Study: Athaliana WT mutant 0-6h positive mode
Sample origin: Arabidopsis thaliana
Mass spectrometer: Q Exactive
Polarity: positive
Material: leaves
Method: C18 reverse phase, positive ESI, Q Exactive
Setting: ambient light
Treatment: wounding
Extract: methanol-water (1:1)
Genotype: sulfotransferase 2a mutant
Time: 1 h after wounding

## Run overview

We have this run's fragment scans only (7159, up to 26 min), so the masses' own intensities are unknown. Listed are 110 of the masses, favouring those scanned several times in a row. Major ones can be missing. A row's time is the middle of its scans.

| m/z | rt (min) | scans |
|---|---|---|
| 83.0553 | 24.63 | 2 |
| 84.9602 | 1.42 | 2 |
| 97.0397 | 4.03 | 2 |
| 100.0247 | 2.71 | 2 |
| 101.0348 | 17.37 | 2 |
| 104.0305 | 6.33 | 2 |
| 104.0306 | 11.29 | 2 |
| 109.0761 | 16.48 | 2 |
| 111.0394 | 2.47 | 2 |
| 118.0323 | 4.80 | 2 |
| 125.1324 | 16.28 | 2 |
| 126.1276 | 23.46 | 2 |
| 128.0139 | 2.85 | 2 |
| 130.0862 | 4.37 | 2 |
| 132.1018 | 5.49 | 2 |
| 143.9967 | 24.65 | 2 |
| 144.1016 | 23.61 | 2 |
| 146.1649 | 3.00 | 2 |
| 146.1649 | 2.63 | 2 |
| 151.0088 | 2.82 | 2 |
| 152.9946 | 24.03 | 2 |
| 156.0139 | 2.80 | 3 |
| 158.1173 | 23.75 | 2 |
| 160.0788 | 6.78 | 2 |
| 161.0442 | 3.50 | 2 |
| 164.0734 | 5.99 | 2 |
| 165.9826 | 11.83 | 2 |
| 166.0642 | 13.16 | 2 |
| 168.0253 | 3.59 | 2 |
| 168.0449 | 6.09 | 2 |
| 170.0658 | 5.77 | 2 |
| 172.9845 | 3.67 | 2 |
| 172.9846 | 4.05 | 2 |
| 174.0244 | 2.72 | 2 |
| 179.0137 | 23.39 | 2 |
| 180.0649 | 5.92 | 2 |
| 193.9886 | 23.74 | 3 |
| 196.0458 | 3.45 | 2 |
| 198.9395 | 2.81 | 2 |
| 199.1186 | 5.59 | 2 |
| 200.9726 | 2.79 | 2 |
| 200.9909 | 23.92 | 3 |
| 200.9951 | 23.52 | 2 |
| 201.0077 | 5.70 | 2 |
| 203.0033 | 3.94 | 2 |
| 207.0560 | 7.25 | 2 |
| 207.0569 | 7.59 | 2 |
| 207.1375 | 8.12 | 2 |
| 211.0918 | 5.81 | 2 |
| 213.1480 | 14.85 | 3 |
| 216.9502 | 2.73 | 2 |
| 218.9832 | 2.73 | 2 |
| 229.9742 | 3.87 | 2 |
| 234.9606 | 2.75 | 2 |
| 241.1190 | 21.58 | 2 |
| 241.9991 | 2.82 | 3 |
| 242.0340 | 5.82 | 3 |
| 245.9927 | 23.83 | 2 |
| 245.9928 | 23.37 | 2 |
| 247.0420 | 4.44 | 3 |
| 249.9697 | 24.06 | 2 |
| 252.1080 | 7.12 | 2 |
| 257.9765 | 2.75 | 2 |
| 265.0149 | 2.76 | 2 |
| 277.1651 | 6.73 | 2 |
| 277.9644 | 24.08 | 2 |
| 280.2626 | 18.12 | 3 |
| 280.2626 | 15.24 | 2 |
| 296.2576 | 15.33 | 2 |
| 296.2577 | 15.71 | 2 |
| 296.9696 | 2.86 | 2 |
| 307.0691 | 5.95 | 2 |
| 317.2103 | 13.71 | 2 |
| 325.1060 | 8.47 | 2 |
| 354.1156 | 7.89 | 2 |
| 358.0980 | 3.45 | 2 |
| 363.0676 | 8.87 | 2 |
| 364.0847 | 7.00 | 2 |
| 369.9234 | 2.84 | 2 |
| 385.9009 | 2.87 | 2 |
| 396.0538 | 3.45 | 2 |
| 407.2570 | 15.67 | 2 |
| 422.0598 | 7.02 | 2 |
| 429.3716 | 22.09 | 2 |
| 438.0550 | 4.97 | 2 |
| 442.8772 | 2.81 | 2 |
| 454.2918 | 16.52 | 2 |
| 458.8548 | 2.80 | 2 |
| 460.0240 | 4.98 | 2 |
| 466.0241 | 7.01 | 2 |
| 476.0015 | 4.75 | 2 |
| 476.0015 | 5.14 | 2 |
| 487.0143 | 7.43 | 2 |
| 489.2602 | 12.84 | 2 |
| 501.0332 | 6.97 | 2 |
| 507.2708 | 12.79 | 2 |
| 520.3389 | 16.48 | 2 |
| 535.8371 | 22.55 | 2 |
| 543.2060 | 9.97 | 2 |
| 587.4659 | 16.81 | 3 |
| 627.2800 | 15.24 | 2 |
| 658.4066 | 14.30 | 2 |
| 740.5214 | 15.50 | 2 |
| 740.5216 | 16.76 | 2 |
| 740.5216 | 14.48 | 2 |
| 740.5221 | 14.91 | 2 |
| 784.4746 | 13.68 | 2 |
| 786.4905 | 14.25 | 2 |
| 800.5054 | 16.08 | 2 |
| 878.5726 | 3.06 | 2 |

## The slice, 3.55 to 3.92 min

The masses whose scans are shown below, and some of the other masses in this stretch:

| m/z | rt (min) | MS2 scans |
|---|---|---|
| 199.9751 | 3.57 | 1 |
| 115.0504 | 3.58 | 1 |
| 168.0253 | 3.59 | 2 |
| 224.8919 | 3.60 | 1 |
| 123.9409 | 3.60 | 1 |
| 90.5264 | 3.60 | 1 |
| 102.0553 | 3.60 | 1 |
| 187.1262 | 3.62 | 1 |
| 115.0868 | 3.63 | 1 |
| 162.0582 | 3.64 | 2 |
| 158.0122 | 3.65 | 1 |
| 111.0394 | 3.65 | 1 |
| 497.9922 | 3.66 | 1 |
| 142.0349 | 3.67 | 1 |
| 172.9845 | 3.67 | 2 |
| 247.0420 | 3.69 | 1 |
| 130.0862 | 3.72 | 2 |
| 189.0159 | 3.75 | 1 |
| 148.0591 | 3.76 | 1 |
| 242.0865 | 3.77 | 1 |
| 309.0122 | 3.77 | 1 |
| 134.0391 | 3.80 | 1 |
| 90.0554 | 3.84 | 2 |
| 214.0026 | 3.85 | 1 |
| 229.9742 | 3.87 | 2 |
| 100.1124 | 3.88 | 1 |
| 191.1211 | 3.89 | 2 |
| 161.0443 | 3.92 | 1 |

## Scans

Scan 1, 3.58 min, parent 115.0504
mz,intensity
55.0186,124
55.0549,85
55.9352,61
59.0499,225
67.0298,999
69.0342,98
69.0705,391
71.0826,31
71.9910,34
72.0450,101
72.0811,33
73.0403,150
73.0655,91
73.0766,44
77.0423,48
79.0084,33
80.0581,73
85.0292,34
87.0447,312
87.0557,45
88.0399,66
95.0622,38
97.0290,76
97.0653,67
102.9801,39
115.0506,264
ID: Likely formula C4H6N2O2 ([M+H]+, ion C4H7N2O2+). Estimated probability 0.94.
Fragment ions:
55.0186 = C3H3O+ loss of CH4N2O
59.0499 = C3H7O+ loss of CN2O
67.0298 = C3H3N2+ loss of CH4O2
72.0450 = C3H6NO+ loss of HNCO
73.0403 = C2H5N2O+ loss of C2H2O
87.0557 = C3H7N2O+ loss of CO
88.0399 = C3H6NO2+ loss of HCN
115.0506 = C4H7N2O2+ (precursor)

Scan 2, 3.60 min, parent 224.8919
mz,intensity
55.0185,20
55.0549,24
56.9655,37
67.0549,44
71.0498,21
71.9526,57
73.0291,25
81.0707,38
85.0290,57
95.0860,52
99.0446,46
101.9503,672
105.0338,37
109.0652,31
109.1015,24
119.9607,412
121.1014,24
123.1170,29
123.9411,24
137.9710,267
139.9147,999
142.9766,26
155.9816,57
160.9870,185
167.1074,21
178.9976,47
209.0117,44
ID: Reads as inorganic or metal-containing ion. Estimated probability 0.80.

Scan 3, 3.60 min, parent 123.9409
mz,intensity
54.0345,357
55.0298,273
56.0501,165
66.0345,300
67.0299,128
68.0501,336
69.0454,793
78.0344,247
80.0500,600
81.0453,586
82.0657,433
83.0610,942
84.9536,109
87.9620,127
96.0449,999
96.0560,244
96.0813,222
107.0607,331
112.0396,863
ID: No annotation.

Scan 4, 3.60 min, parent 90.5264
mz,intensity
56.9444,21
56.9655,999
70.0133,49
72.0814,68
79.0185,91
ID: No annotation.

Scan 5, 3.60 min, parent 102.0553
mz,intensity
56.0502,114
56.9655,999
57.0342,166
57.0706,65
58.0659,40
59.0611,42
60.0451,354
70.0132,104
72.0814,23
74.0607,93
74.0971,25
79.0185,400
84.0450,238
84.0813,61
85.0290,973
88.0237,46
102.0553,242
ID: Tentative composition C4H8NO2+. Estimated probability 0.67.
Candidates for C4H7NO2 [M+H]+, with the chance of each:
Homoserine lactone, NC1CCOC1=O 0.07
Acetoacetamide, CC(=O)CC(N)=O 0.04
other 0.89
Fragment ions:
56.0502 = C3H6N+ loss of CH2O2
57.0342 = C3H5O+ loss of CH3NO
60.0451 = C2H6NO+ loss of C2H2O
74.0607 = C3H8NO+ loss of CO
84.0450 = C4H6NO+ loss of H2O
85.0290 = C4H5O2+ loss of NH3
102.0553 = C4H8NO2+ (precursor)

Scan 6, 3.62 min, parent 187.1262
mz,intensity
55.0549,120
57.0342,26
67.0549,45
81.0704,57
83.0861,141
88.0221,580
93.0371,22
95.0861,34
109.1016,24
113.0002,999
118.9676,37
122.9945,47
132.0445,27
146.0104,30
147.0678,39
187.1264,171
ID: Tentative composition C9H19N2S+. The call may need more than this one scan.

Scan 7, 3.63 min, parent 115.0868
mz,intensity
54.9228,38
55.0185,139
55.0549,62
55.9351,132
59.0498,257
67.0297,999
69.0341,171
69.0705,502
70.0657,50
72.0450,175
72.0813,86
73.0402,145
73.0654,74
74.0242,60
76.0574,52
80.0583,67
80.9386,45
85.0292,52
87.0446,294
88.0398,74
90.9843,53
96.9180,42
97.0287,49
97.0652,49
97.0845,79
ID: Likely formula C5H10N2O ([M+H]+, ion C5H11N2O+). Estimated probability 0.88.
Fragment ions:
55.0185 = C3H3O+ loss of C2H8N2
55.0549 = C4H7+ loss of CH4N2O
59.0498 = C3H7O+ loss of C2H4N2
67.0297 = C3H3N2+
70.0657 = C4H8N+ loss of CH3NO
72.0450 = C3H6NO+ loss of C2H5N
72.0813 = C4H10N+ loss of HNCO
73.0402 = C2H5N2O+ loss of C3H6
73.0654 = C4H9O+ loss of CH2N2

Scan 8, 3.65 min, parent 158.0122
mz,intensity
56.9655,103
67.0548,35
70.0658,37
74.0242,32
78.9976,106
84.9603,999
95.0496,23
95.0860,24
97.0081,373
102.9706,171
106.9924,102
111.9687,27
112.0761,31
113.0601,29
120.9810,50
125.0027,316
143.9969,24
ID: Probably not a sample metabolite as such: calcium adduct ion, CaC4H8NO3+. Estimated probability 0.75.

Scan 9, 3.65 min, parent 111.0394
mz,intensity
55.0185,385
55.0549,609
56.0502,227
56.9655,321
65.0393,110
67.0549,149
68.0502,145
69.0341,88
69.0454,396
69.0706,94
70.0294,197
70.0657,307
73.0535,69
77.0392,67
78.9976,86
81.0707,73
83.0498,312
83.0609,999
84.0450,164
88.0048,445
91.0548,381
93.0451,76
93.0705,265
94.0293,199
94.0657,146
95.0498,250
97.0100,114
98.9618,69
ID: Unassigned.

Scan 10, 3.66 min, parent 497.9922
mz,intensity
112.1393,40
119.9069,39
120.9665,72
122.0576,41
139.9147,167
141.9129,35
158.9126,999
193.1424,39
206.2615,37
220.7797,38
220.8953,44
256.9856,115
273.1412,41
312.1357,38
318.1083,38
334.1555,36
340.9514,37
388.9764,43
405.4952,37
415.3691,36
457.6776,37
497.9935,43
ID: Reads as inorganic or metal-containing ion. Estimated probability 0.80.

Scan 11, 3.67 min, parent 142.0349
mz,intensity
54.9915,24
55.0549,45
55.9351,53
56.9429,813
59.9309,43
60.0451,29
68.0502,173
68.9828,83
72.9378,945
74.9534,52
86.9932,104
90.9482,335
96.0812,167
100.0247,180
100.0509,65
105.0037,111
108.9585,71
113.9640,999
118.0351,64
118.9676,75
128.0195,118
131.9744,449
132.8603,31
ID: Precursor loses C2H2O to 100.0247.

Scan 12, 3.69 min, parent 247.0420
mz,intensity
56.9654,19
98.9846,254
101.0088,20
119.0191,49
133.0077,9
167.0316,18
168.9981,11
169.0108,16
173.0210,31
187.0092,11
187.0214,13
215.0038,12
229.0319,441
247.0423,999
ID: Likely formula C7H12O8 ([M+Na]+, ion C7H12NaO8+). Estimated probability 0.96.
Candidates for C7H12O8 [M+Na]+, with the chance of each:
2,3,4,5,6-pentahydroxy-7-oxoheptanoic acid, O=CC(O)C(O)C(O)C(O)C(O)C(=O)O 0.08
2,3-dihydroxy-3-(3,4,5-trihydroxyoxolan-2-yl)propanoic acid, O=C(O)C(O)C(O)C1OC(O)C(O)C1O 0.07
2,3,4,5-tetrahydroxyheptanedioic acid, O=C(O)CC(O)C(O)C(O)C(O)C(=O)O 0.04
other 0.81
Fragment ions:
167.0316 = C6H8NaO4+ loss of CH4O4
229.0319 = C7H10NaO7+ loss of H2O
247.0423 = C7H12NaO8+ (precursor)

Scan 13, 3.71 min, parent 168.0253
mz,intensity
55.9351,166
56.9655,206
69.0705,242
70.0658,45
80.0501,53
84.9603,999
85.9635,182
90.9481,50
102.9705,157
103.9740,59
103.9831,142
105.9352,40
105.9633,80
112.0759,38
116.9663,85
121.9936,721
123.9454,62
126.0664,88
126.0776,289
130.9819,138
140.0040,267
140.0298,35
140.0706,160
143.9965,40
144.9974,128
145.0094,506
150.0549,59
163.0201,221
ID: Not annotated.

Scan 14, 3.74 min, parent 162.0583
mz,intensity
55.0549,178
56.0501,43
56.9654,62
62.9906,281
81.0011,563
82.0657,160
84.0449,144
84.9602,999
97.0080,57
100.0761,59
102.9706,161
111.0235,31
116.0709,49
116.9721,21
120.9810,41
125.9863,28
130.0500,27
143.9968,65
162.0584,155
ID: Tentative composition C6H12NO2S+. Estimated probability 0.66.
Candidates for C6H11NO2S [M+H]+, with the chance of each:
5-methylsulfonylpentanenitrile, CS(=O)(=O)CCCCC#N 0.15
3-methyl-3-methylsulfonylbutanenitrile, CC(C)(CC#N)S(C)(=O)=O 0.04
3-methylsulfonylpentanenitrile, CCC(CC#N)S(C)(=O)=O 0.04
other 0.77
Fragment ions:
55.0549 = C4H7+ loss of C2H5NO2S
56.0501 = C3H6N+ loss of C3H6O2S
62.9906 = CH3OS+ loss of C5H9NO
81.0011 = CH5O2S+ loss of C5H7N
82.0657 = C5H8N+ loss of CH4O2S
84.0449 = C4H6NO+ loss of C2H6OS
100.0761 = C5H10NO+ loss of CH2OS
116.0709 = C5H10NO2+ loss of CH2S
162.0584 = C6H12NO2S+ (precursor)

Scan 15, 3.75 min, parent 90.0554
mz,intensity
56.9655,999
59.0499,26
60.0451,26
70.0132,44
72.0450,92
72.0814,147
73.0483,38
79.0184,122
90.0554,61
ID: Tentative composition C3H8NO2+. Much of the strong signal is not assigned to this ion.

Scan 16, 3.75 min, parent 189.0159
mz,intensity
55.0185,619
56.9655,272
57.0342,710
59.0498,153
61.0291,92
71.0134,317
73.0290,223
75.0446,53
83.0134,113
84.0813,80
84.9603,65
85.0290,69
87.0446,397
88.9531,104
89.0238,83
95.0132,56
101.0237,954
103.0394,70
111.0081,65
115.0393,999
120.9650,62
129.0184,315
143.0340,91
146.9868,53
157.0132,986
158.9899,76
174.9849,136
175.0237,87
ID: By mass alone: 111.0081 C5H3O3+, 101.0237 C4H5O3+, 95.0132 C5H3O2+, 89.0238 C3H5O3+, 85.0290 C4H5O2+, 83.0134 C4H3O2+, 75.0446 C3H7O2+, 71.0134 C3H3O2+, 61.0291 C2H5O2+, 55.0185 C3H3O+.

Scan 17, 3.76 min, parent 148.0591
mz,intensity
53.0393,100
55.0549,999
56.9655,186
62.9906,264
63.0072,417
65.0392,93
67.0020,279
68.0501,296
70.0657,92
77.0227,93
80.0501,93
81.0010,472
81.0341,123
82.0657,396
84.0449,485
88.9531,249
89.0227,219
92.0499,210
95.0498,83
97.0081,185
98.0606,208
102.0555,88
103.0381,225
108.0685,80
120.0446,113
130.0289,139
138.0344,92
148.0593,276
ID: Precursor loses CH3NO to 103.0381. By mass alone: 102.0555 C4H8NO2+, 98.0606 C5H8NO+, 84.0449 C4H6NO+, 70.0657 C4H8N+, 68.0501 C4H6N+.

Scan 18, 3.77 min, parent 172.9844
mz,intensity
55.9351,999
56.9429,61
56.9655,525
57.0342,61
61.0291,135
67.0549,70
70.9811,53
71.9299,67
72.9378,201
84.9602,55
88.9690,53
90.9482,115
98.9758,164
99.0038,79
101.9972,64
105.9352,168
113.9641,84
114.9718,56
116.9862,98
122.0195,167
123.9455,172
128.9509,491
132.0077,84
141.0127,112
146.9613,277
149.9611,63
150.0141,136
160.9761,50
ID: Reads as inorganic or metal-containing ion. Estimated probability 0.80.

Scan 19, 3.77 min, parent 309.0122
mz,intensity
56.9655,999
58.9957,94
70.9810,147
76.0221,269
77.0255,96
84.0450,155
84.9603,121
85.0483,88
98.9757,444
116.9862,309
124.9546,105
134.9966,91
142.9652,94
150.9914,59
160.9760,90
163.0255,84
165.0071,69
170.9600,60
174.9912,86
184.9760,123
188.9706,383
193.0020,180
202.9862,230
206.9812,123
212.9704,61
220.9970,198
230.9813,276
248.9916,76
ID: Reads as inorganic or metal-containing ion. Estimated probability 0.80.

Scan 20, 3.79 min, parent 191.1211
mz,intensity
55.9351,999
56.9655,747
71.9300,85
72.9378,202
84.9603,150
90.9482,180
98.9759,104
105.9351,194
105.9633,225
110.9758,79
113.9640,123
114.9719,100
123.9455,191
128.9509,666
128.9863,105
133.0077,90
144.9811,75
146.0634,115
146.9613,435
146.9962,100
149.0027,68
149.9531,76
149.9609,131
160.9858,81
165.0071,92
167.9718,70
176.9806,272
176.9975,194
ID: Precursor loses C2H7N to 146.0634.

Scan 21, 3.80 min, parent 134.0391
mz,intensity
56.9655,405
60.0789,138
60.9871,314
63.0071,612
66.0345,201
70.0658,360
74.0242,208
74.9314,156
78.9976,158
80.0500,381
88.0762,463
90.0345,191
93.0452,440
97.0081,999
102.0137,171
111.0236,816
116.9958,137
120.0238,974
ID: Precursor loses CH4O to 102.0137. By mass alone: 70.0658 C4H8N+.

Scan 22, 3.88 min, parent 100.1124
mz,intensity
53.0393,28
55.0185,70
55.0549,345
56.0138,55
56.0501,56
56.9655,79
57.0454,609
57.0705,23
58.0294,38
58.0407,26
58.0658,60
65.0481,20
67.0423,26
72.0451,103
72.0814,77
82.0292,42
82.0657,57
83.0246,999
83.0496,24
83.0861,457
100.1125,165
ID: Tentative composition C6H14N+.

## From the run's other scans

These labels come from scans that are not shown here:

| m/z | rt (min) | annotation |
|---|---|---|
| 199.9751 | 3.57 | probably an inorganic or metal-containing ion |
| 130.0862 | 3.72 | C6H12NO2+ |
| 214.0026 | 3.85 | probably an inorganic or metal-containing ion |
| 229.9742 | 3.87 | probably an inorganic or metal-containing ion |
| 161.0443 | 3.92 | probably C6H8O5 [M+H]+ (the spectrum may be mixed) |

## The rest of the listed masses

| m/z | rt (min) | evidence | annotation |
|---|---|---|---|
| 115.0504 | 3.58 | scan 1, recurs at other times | probably C4H6N2O2 [M+H]+ (perhaps background, or a peak's tail) |
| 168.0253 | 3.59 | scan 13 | unknown |
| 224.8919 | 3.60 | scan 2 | probably an inorganic or metal-containing ion |
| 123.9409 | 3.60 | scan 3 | unknown |
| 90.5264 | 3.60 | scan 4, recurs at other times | unknown (perhaps background, or a peak's tail) |
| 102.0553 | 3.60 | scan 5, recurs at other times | tentatively C4H8NO2+ (perhaps background, or a peak's tail) |
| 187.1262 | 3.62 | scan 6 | tentatively C9H19N2S+ |
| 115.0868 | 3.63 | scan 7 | probably C5H10N2O [M+H]+ |
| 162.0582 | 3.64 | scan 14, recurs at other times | tentatively C6H12NO2S+ (perhaps background, or a peak's tail) |
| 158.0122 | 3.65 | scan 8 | probably a calcium adduct ion |
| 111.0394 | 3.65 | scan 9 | unknown |
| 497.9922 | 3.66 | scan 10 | probably an inorganic or metal-containing ion |
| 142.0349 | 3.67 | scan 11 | unknown |
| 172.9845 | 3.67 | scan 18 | probably an inorganic or metal-containing ion |
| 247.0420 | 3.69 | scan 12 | probably C7H12O8 [M+Na]+ |
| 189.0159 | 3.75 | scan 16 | unknown |
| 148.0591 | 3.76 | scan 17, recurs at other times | unknown (perhaps background, or a peak's tail) |
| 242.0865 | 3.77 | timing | probably [M+NH4]+ of the molecule that gives 247.0420 (C7H12O8) |
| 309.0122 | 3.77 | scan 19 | probably an inorganic or metal-containing ion |
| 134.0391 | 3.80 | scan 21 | unknown |
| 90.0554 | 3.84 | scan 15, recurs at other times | tentatively C3H8NO2+ (the spectrum may be mixed) (perhaps background, or a peak's tail) |
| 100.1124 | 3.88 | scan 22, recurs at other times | tentatively C6H14N+ (perhaps background, or a peak's tail) |
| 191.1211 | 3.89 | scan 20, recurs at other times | unknown (perhaps background, or a peak's tail) |

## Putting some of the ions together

- At 3.69 min, 2 masses probably come from one molecule, C7H12O8: 247.0420 [M+Na]+ and 242.0865 [M+NH4]+.